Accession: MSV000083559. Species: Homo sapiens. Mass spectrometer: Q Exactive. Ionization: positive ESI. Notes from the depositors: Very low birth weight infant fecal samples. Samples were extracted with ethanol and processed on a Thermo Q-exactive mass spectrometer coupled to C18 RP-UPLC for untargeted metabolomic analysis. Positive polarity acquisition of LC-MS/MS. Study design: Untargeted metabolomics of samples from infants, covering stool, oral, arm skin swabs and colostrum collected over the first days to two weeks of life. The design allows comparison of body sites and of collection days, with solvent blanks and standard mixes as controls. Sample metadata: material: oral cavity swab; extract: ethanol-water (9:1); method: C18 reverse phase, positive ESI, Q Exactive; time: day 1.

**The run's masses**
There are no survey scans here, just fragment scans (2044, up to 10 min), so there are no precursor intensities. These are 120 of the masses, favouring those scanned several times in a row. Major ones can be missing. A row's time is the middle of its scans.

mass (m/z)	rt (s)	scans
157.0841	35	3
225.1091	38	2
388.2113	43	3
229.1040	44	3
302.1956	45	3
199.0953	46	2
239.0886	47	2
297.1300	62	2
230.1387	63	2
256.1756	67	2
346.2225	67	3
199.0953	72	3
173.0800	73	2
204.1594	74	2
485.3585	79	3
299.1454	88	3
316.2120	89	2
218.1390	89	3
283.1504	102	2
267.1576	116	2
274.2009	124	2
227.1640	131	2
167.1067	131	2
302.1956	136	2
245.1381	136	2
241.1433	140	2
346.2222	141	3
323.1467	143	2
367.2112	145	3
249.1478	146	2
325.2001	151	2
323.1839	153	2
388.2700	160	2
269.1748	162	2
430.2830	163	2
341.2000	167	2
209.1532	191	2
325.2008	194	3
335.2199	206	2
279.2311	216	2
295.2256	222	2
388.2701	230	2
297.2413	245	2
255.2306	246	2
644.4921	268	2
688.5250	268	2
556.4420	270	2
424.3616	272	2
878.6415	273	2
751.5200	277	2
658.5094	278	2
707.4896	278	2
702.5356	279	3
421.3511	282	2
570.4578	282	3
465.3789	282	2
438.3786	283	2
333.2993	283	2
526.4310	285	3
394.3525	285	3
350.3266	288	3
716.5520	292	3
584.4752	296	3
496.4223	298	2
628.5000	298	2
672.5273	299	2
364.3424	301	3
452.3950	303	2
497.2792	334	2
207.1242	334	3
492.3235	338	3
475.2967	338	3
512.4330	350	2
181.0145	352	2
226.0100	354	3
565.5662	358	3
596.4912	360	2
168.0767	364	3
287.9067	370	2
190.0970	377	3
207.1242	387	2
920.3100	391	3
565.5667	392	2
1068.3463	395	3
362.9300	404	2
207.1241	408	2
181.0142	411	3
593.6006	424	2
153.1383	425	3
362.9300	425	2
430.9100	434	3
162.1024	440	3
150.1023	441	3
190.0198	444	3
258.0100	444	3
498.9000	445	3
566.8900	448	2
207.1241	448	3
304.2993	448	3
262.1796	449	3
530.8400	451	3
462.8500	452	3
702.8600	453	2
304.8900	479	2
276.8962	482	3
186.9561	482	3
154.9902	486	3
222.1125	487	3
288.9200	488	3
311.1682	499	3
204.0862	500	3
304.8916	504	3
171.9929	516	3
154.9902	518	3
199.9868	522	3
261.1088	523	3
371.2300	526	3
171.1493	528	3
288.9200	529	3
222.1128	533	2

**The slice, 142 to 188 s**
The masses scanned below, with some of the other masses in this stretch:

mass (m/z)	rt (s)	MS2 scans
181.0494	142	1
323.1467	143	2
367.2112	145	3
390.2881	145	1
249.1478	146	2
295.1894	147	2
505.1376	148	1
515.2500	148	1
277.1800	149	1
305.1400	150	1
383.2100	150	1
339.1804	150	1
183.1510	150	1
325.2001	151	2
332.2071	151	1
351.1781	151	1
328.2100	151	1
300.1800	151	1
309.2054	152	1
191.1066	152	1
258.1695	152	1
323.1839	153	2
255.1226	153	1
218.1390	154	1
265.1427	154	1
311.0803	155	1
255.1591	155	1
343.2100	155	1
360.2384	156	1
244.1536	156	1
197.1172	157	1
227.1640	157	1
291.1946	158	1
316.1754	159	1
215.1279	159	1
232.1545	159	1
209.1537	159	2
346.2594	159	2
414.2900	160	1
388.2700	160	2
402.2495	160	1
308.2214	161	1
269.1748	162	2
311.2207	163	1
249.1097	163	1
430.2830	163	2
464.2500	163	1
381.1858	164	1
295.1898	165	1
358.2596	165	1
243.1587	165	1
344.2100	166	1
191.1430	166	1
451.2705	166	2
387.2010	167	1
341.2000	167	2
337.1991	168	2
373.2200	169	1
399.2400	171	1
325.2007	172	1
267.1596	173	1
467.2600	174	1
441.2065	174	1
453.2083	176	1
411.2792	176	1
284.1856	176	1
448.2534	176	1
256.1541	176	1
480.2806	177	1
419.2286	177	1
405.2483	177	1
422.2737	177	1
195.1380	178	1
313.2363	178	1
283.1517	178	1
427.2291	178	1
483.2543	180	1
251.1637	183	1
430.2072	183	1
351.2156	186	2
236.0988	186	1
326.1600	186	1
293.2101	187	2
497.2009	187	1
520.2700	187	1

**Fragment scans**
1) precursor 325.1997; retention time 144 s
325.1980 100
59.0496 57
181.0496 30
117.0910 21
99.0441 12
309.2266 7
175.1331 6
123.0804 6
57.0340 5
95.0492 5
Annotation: Tentative formulas, best first: C18H29O5+ 0.85. Under C18H29O5+: assigned product ions: 181.0496 C9H9O4+, 175.1331 C9H19O3+, 123.0804 C8H11O+, 117.0910 C6H13O2+, 99.0441 C5H7O2+, 95.0492 C6H7O+, 59.0496 C3H7O+, 57.0340 C3H5O+. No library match.

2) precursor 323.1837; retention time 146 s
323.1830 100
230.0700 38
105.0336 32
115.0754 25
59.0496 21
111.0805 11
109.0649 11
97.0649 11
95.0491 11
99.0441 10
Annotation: Ion formula C18H27O5+; adduct and structure open. This scan alone may not settle the call. Confidence 0.95.
Peak formulas, by exact mass: m/z 59.0496 C3H7O+; m/z 95.0491 C6H7O+; m/z 97.0649 C6H9O+; m/z 99.0441 C5H7O2+; m/z 105.0336 C7H5O+; m/z 109.0649 C7H9O+; m/z 111.0805 C7H11O+; m/z 115.0754 C6H11O2+; m/z 323.1830 C18H27O5+ precursor

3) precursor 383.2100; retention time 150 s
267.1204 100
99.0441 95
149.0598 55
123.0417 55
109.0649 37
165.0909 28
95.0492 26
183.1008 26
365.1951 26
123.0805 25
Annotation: Formula: undetermined. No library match.

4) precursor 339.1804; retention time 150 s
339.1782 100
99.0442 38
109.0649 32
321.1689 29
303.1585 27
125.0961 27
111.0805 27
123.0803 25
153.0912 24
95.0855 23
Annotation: Ion formula C18H27O6+; adduct and structure open. This scan alone may not settle the call. Confidence 0.96.
Peak formulas, by exact mass: m/z 95.0855 C7H11+; m/z 99.0442 C5H7O2+; m/z 109.0649 C7H9O+; m/z 111.0805 C7H11O+; m/z 123.0803 C8H11O+; m/z 125.0961 C8H13O+; m/z 153.0912 C9H13O2+; m/z 303.1585 C18H23O4+; m/z 321.1689 C18H25O5+; m/z 339.1782 C18H27O6+ precursor

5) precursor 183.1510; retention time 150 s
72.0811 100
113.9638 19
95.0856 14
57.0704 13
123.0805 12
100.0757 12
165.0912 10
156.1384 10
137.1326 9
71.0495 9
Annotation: Ion C10H19N2O+, likely [M+H]+ of C10H18N2O; structure open. Confidence 0.80.
Peak formulas, by exact mass: m/z 57.0704 C4H9+; m/z 71.0495 C4H7O+; m/z 72.0811 C4H10N+; m/z 95.0856 C7H11+; m/z 100.0757 C5H10NO+; m/z 123.0805 C8H11O+; m/z 156.1384 C9H18NO+

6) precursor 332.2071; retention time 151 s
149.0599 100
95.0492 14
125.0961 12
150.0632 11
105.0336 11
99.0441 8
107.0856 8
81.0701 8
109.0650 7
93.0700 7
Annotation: Ion formula probably C16H30NO6+. Another ion of the same compound would help confirm this. Confidence 0.69.
Peak formulas, by exact mass: m/z 81.0701 C6H9+; m/z 93.0700 C7H9+; m/z 95.0492 C6H7O+; m/z 99.0441 C5H7O2+; m/z 105.0336 C7H5O+; m/z 107.0856 C8H11+; m/z 109.0650 C7H9O+; m/z 125.0961 C8H13O+; m/z 149.0599 C9H9O2+

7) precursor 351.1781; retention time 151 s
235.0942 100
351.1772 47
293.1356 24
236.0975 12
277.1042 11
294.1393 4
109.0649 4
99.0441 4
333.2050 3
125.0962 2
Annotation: Ion C17H28NaO6+, likely [M+Na]+ of C17H28O6; structure open. Confidence 0.88.
Peak formulas, by exact mass: m/z 235.0942 C11H16NaO4+; m/z 277.1042 C13H18NaO5+; m/z 293.1356 C14H22NaO5+; m/z 351.1772 C17H28NaO6+ precursor

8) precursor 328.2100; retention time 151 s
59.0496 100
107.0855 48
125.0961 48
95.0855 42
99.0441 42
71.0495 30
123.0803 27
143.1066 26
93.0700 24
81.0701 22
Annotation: Ion formula probably C17H30NO5+. Another ion of the same compound would help confirm this. Confidence 0.65.
Peak formulas, by exact mass: m/z 59.0496 C3H7O+; m/z 71.0495 C4H7O+; m/z 81.0701 C6H9+; m/z 93.0700 C7H9+; m/z 95.0855 C7H11+; m/z 99.0441 C5H7O2+; m/z 107.0855 C8H11+; m/z 123.0803 C8H11O+; m/z 125.0961 C8H13O+; m/z 143.1066 C8H15O2+

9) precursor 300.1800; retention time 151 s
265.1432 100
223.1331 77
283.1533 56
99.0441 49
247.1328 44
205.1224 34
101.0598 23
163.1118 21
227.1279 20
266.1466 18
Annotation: Ion C15H26NO5+, likely [M+NH4]+ of C15H22O5; structure open. Confidence 0.96.
Peak formulas, by exact mass: m/z 99.0441 C5H7O2+; m/z 101.0598 C5H9O2+; m/z 163.1118 C11H15O+; m/z 205.1224 C13H17O2+; m/z 223.1331 C13H19O3+; m/z 227.1279 C12H19O4+; m/z 247.1328 C15H19O3+; m/z 265.1432 C15H21O4+; m/z 283.1533 C15H23O5+

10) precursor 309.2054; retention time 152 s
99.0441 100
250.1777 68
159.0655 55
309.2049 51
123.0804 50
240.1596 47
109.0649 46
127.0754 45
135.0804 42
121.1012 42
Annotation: Ion formula C18H29O4+; adduct and structure open. Confidence 0.93.
Peak formulas, by exact mass: m/z 99.0441 C5H7O2+; m/z 109.0649 C7H9O+; m/z 121.1012 C9H13+; m/z 123.0804 C8H11O+; m/z 127.0754 C7H11O2+; m/z 135.0804 C9H11O+; m/z 159.0655 C7H11O4+; m/z 309.2049 C18H29O4+ precursor

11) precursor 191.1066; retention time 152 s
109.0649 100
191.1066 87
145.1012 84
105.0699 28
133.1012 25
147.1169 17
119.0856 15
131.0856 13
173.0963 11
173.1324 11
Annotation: Ion formula C12H15O2+; adduct and structure open. Confidence 1.00.
Peak formulas, by exact mass: m/z 105.0699 C8H9+; m/z 109.0649 C7H9O+; m/z 119.0856 C9H11+; m/z 131.0856 C10H11+; m/z 133.1012 C10H13+; m/z 145.1012 C11H13+; m/z 147.1169 C11H15+; m/z 173.0963 C12H13O+; m/z 191.1066 C12H15O2+ precursor

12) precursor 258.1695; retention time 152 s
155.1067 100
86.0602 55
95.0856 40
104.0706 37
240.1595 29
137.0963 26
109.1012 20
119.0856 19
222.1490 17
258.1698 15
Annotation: Ion C13H24NO4+, likely [M+H]+ of C13H23NO4; structure open. Confidence 0.88.
Peak formulas, by exact mass: m/z 86.0602 C4H8NO+; m/z 95.0856 C7H11+; m/z 104.0706 C4H10NO2+; m/z 109.1012 C8H13+; m/z 119.0856 C9H11+; m/z 137.0963 C9H13O+; m/z 155.1067 C9H15O2+; m/z 222.1490 C13H20NO2+; m/z 240.1595 C13H22NO3+; m/z 258.1698 C13H24NO4+ precursor

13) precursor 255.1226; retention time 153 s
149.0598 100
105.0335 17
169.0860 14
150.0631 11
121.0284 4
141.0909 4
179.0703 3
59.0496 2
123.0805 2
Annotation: Likely 2-[2-(2-hydroxyethoxy)ethoxy]ethyl benzoate, O=C(OCCOCCOCCO)c1ccccc1 (C13H18O5, [M+H]+). Confidence 0.78. Class: Benzene and substituted derivatives.
Candidates for C13H18O5 [M+H]+, with the chance of each: 2-[2-(2-hydroxyethoxy)ethoxy]ethyl benzoate, O=C(OCCOCCOCCO)c1ccccc1 78%; other 22%
Peak formulas, by exact mass: m/z 105.0335 C7H5O+ benzoyl; m/z 149.0598 C9H9O2+ (piece *CCOC(=O)c1ccccc1); m/z 169.0860 C9H13O3+

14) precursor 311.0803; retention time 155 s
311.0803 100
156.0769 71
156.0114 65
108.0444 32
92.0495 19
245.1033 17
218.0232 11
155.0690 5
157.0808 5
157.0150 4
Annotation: [M+H]+ of Sulfadimethoxine (C12H14N4O4S); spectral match. COc1cc(NS(=O)(=O)c2ccc(N)cc2)nc(OC)n1 Ambiguous: Sulfadoxine (COc1ncnc(NS(=O)(=O)c2ccc(N)cc2)c1OC) fits too. Class: Benzene and substituted derivatives.
Peak formulas, by exact mass: m/z 92.0495 C6H6N+; m/z 108.0444 C6H6NO+; m/z 156.0114 C6H6NO2S+; m/z 156.0769 C6H10N3O2+; m/z 218.0232 C6H8N3O4S+; m/z 245.1033 C12H13N4O2+; m/z 311.0803 C12H15N4O4S+ precursor

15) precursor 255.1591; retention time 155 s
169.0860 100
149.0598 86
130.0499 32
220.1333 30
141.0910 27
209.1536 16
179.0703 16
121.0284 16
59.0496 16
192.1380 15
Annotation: Ion C14H23O4+, likely [M+H]+ of C14H22O4; structure open. Confidence 0.96.
Peak formulas, by exact mass: m/z 59.0496 C3H7O+; m/z 121.0284 C7H5O2+; m/z 141.0910 C8H13O2+; m/z 169.0860 C9H13O3+; m/z 209.1536 C13H21O2+

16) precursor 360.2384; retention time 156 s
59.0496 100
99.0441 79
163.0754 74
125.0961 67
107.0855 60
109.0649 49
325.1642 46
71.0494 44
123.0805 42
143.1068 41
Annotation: Ion C18H34NO6+, likely [M+NH4]+ of C18H30O6; structure open. Confidence 0.96.
Peak formulas, by exact mass: m/z 59.0496 C3H7O+; m/z 71.0494 C4H7O+; m/z 99.0441 C5H7O2+; m/z 107.0855 C8H11+; m/z 109.0649 C7H9O+; m/z 123.0805 C8H11O+; m/z 125.0961 C8H13O+; m/z 143.1068 C8H15O2+; m/z 163.0754 C10H11O2+

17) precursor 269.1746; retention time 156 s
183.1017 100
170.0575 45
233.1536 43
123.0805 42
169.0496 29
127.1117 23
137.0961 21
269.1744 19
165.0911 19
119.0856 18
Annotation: Ion formula C15H25O4+; adduct and structure open. Confidence 1.00.
Peak formulas, by exact mass: m/z 119.0856 C9H11+; m/z 123.0805 C8H11O+; m/z 127.1117 C8H15O+; m/z 137.0961 C9H13O+; m/z 165.0911 C10H13O2+; m/z 169.0496 C8H9O4+; m/z 170.0575 C8H10O4+•; m/z 183.1017 C10H15O3+; m/z 233.1536 C15H21O2+; m/z 269.1744 C15H25O4+ precursor

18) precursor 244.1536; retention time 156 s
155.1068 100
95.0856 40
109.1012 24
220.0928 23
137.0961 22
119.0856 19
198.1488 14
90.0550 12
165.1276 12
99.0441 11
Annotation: Ion formula C12H22NO4+; adduct and structure open. Confidence 1.00.
Peak formulas, by exact mass: m/z 90.0550 C3H8NO2+; m/z 95.0856 C7H11+; m/z 99.0441 C5H7O2+; m/z 109.1012 C8H13+; m/z 119.0856 C9H11+; m/z 137.0961 C9H13O+; m/z 155.1068 C9H15O2+; m/z 165.1276 C11H17O+; m/z 198.1488 C11H20NO2+

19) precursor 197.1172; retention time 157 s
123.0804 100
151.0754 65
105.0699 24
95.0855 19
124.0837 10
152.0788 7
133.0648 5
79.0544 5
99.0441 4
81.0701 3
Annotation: Ion formula C11H17O3+; adduct and structure open. Confidence 1.00.
Peak formulas, by exact mass: m/z 79.0544 C6H7+; m/z 95.0855 C7H11+; m/z 105.0699 C8H9+; m/z 123.0804 C8H11O+; m/z 133.0648 C9H9O+; m/z 151.0754 C9H11O2+

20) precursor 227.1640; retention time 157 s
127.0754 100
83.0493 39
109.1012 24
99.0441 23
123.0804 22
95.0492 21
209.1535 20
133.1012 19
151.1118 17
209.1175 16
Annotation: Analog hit: 7-methylidene-10-oxo-4-propan-2-ylundec-5-enoic acid | C=C(C=CC(CCC(=O)O)C(C)C)CCC(C)=O | [M+H]+ | delta -26.0157 | -C2H2. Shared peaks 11, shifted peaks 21. That gives C13H22O3 ([M+H]+). The link is tentative.
Peak formulas, by exact mass: m/z 83.0493 C5H7O+; m/z 95.0492 C6H7O+; m/z 99.0441 C5H7O2+; m/z 109.1012 C8H13+; m/z 123.0804 C8H11O+; m/z 127.0754 C7H11O2+; m/z 133.1012 C10H13+; m/z 151.1118 C10H15O+; m/z 209.1535 C13H21O2+

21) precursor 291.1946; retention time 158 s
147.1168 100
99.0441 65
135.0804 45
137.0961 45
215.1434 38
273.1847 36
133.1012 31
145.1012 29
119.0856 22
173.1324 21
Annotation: Ion formula C18H27O3+; adduct and structure open. Confidence 1.00.
Peak formulas, by exact mass: m/z 99.0441 C5H7O2+; m/z 119.0856 C9H11+; m/z 133.1012 C10H13+; m/z 135.0804 C9H11O+; m/z 137.0961 C9H13O+; m/z 145.1012 C11H13+; m/z 147.1168 C11H15+; m/z 173.1324 C13H17+; m/z 215.1434 C15H19O+; m/z 273.1847 C18H25O2+

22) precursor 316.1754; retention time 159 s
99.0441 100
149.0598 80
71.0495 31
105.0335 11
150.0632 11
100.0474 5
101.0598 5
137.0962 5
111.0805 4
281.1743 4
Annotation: Ion C15H26NO6+, likely [M+NH4]+ of C15H22O6; structure open. Confidence 0.98.
Candidates for C15H22O6 [M+NH4]+, with the chance of each: 2-[2-[2-(2-hydroxyethoxy)ethoxy]ethoxy]ethyl benzoate, O=C(OCCOCCOCCOCCO)c1ccccc1 35%; other 65%
Peak formulas, by exact mass: m/z 71.0495 C4H7O+; m/z 99.0441 C5H7O2+; m/z 101.0598 C5H9O2+; m/z 105.0335 C7H5O+; m/z 137.0962 C9H13O+; m/z 149.0598 C9H9O2+

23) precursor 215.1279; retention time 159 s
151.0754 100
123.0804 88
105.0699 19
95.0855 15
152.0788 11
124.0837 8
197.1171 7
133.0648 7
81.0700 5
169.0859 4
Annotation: Ion C11H19O4+, likely [M+H]+ of C11H18O4; structure open. Confidence 0.93. Class: Fatty Acyls.
Candidates for C11H18O4 [M+H]+, with the chance of each: COC(=O)CCC=CCCCC(=O)OC (in silico) 11%; dimethyl 2-(4-methylpent-4-enyl)propanedioate, C=C(C)CCCC(C(=O)OC)C(=O)OC 9%; dimethyl (Z)-3-methyloct-2-enedioate, COC(=O)C=C(C)CCCCC(=O)OC 4%; other 76%
Peak formulas, by exact mass: m/z 81.0700 C6H9+; m/z 95.0855 C7H11+; m/z 105.0699 C8H9+; m/z 123.0804 C8H11O+; m/z 133.0648 C9H9O+; m/z 151.0754 C9H11O2+; m/z 169.0859 C9H13O3+; m/z 197.1171 C11H17O3+

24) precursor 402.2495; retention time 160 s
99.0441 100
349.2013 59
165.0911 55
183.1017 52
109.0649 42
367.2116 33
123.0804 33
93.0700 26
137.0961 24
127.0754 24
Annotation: Ion C20H36NO7+, likely [M+NH4]+ of C20H32O7; structure open. Confidence 0.98.
Peak formulas, by exact mass: m/z 93.0700 C7H9+; m/z 99.0441 C5H7O2+; m/z 109.0649 C7H9O+; m/z 123.0804 C8H11O+; m/z 127.0754 C7H11O2+; m/z 137.0961 C9H13O+; m/z 165.0911 C10H13O2+; m/z 183.1017 C10H15O3+; m/z 349.2013 C20H29O5+; m/z 367.2116 C20H31O6+

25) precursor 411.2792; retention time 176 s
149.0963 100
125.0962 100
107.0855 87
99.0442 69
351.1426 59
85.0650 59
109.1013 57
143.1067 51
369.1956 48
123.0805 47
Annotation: Small ions: 109.1013 C8H13+, 107.0855 C8H11+. Formula: undetermined. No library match.

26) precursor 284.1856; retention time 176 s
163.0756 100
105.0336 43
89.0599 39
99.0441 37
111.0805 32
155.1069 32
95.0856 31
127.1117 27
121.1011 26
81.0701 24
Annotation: Ion formula probably C15H26NO4+. Confidence 0.84.
Candidates for C15H22O4 [M+NH4]+, with the chance of each: 4,8-Dihydroxyeudesm-7(11)-en-12,8-olide, CC1=C2CC3C(C)(O)CCCC3(C)CC2(O)OC1=O 20%; other 80%
Peak formulas, by exact mass: m/z 81.0701 C6H9+; m/z 95.0856 C7H11+; m/z 99.0441 C5H7O2+; m/z 105.0336 C7H5O+; m/z 111.0805 C7H11O+; m/z 121.1011 C9H13+; m/z 127.1117 C8H15O+; m/z 155.1069 C9H15O2+

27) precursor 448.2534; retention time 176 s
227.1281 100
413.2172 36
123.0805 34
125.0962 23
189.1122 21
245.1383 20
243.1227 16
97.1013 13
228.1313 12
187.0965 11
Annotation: Ion formula probably C21H38NO9+.
Peak formulas, by exact mass: m/z 97.1013 C7H13+; m/z 123.0805 C8H11O+; m/z 125.0962 C8H13O+; m/z 187.0965 C9H15O4+; m/z 189.1122 C9H17O4+; m/z 227.1281 C12H19O4+; m/z 243.1227 C12H19O5+; m/z 245.1383 C12H21O5+; m/z 413.2172 C21H33O8+

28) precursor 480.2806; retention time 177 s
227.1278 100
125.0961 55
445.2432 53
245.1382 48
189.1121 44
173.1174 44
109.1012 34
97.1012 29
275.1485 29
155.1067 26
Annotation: Ion formula probably C22H42NO10+.
Peak formulas, by exact mass: m/z 97.1012 C7H13+; m/z 109.1012 C8H13+; m/z 125.0961 C8H13O+; m/z 155.1067 C9H15O2+; m/z 173.1174 C9H17O3+; m/z 189.1121 C9H17O4+; m/z 227.1278 C12H19O4+; m/z 245.1382 C12H21O5+; m/z 275.1485 C13H23O6+; m/z 445.2432 C22H37O9+

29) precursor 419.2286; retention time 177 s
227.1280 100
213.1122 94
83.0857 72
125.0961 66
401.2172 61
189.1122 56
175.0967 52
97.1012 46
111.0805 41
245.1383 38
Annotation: Ion formula probably C20H35O9+.
Peak formulas, by exact mass: m/z 83.0857 C6H11+; m/z 97.1012 C7H13+; m/z 111.0805 C7H11O+; m/z 125.0961 C8H13O+; m/z 175.0967 C8H15O4+; m/z 189.1122 C9H17O4+; m/z 213.1122 C11H17O4+; m/z 227.1280 C12H19O4+; m/z 245.1383 C12H21O5+; m/z 401.2172 C20H33O8+

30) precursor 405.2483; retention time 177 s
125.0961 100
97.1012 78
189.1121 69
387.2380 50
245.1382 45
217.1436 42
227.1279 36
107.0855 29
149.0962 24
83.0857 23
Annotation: Ion formula probably C20H37O8+.
Peak formulas, by exact mass: m/z 83.0857 C6H11+; m/z 97.1012 C7H13+; m/z 107.0855 C8H11+; m/z 125.0961 C8H13O+; m/z 149.0962 C10H13O+; m/z 189.1121 C9H17O4+; m/z 217.1436 C11H21O4+; m/z 227.1279 C12H19O4+; m/z 245.1382 C12H21O5+; m/z 387.2380 C20H35O7+

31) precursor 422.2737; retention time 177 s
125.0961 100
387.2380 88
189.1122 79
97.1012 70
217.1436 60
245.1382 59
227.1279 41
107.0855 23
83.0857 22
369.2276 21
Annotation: Ion formula probably C20H40NO8+.
Peak formulas, by exact mass: m/z 83.0857 C6H11+; m/z 97.1012 C7H13+; m/z 107.0855 C8H11+; m/z 125.0961 C8H13O+; m/z 189.1122 C9H17O4+; m/z 217.1436 C11H21O4+; m/z 227.1279 C12H19O4+; m/z 245.1382 C12H21O5+; m/z 369.2276 C20H33O6+; m/z 387.2380 C20H35O7+

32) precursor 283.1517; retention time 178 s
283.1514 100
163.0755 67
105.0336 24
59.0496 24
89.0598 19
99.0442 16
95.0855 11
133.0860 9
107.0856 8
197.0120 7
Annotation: Small ions: 107.0856 C8H11+, 95.0855 C7H11+, 89.0598 C4H9O2+, 59.0496 C3H7O+. Commonly read as 89.0598 (polyethylene glycol unit), though other structures fit. Tentative formulas, best first: C13H24NaO5+ 0.16. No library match.

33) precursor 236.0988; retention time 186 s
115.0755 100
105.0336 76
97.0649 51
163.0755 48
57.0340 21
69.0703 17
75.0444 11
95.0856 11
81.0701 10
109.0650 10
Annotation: Formula: undetermined. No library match.

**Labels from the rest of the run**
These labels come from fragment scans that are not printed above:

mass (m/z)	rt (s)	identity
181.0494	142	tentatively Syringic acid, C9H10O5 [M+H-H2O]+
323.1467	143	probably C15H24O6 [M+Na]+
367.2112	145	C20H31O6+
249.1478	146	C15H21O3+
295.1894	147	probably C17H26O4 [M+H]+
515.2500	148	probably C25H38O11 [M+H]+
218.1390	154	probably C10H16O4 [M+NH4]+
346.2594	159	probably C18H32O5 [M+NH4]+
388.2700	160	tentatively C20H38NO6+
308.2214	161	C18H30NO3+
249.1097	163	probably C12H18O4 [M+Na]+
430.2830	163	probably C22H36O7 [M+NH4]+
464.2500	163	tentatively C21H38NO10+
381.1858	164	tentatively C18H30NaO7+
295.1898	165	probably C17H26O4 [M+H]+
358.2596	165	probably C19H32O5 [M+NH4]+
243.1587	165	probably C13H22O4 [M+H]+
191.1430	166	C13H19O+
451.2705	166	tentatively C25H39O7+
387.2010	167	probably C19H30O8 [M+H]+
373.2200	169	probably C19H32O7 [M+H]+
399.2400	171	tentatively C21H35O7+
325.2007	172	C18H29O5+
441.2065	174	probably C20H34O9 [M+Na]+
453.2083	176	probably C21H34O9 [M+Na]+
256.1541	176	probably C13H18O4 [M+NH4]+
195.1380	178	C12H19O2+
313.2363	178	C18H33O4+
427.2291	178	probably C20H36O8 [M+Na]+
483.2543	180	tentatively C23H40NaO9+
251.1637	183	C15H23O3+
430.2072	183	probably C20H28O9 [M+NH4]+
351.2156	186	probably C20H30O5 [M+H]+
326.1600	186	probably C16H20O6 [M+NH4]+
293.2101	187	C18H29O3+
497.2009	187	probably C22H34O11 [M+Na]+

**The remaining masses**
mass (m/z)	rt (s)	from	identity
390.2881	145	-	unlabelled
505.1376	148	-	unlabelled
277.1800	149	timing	probably [M+H-H2O]+ of the molecule that gives 295.1894 (C17H26O4)
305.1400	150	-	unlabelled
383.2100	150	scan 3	unlabelled
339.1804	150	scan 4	probably C18H27O6+
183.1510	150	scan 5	probably C10H18N2O [M+H]+
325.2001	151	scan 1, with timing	probably [M+H-H2O]+ of the molecule that gives 360.2384 (C18H30O6)
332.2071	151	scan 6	tentatively C16H30NO6+
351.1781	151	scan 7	probably C17H28O6 [M+Na]+
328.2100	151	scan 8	tentatively C17H30NO5+
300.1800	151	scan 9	probably C15H22O5 [M+NH4]+
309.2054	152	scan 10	C18H29O4+
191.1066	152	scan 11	C12H15O2+
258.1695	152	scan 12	probably C13H23NO4 [M+H]+
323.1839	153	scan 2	probably C18H27O5+
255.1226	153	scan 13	likely 2-[2-(2-hydroxyethoxy)ethoxy]ethyl benzoate, C13H18O5 [M+H]+, usually a lab contaminant
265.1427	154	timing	probably [M+H-H2O]+ of the molecule that gives 300.1800 (C15H22O5)
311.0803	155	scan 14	putatively Sulfadimethoxine or an isomer, C12H14N4O4S [M+H]+, often an added standard
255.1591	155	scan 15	probably C14H22O4 [M+H]+
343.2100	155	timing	probably [M+H]+ of the molecule that gives 360.2384 (C18H30O6)
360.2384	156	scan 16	probably C18H30O6 [M+NH4]+
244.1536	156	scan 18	C12H22NO4+
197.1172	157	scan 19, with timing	probably [M+H-H2O]+ of the molecule that gives 215.1279 (C11H18O4)
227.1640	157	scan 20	probably C13H22O3 [M+H]+
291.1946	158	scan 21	C18H27O3+
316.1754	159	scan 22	probably C15H22O6 [M+NH4]+
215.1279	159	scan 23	probably C11H18O4 [M+H]+
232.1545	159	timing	probably [M+NH4]+ of the molecule that gives 215.1279 (C11H18O4)
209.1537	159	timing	probably [M+H-H2O]+ of the molecule that gives 227.1640 (C13H22O3)
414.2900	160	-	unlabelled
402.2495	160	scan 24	probably C20H32O7 [M+NH4]+
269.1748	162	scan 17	C15H25O4+
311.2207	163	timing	probably [M+H-H2O]+ of the molecule that gives 346.2594 (C18H32O5)
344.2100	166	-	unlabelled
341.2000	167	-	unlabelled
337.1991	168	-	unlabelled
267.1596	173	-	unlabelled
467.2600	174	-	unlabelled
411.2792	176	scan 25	unlabelled
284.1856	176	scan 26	tentatively C15H26NO4+
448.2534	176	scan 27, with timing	probably [M+NH4]+ of the molecule that gives 453.2083 (C21H34O9)
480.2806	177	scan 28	tentatively C22H42NO10+
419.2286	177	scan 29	tentatively C20H35O9+
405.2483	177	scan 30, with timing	probably [M+H]+ of the molecule that gives 427.2291 (C20H36O8)
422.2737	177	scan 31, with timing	probably [M+NH4]+ of the molecule that gives 427.2291 (C20H36O8)
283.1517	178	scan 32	unlabelled
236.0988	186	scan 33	unlabelled
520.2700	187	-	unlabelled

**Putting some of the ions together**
- At 147 s, 2 masses probably come from one molecule, C17H26O4: 295.1894 [M+H]+ and 277.1800 [M+H-H2O]+.
- At 151 s, 2 masses probably come from one molecule, C15H22O5: 300.1800 [M+NH4]+ and 265.1427 [M+H-H2O]+.
- At 156 s, 3 masses probably come from one molecule, C18H30O6: 360.2384 [M+NH4]+, 343.2100 [M+H]+ and 325.2001 [M+H-H2O]+.
- At 157 s, 2 masses probably come from one molecule, C13H22O3: 227.1640 [M+H]+ and 209.1537 [M+H-H2O]+.
- At 159 s, 3 masses probably come from one molecule, C11H18O4: 215.1279 [M+H]+, 232.1545 [M+NH4]+ and 197.1172 [M+H-H2O]+.
- At 159 s, 2 masses probably come from one molecule, C18H32O5: 346.2594 [M+NH4]+ and 311.2207 [M+H-H2O]+.
- At 176 s, 2 masses probably come from one molecule, C21H34O9: 453.2083 [M+Na]+ and 448.2534 [M+NH4]+.
- At 178 s, 3 masses probably come from one molecule, C20H36O8: 427.2291 [M+Na]+, 405.2483 [M+H]+ and 422.2737 [M+NH4]+.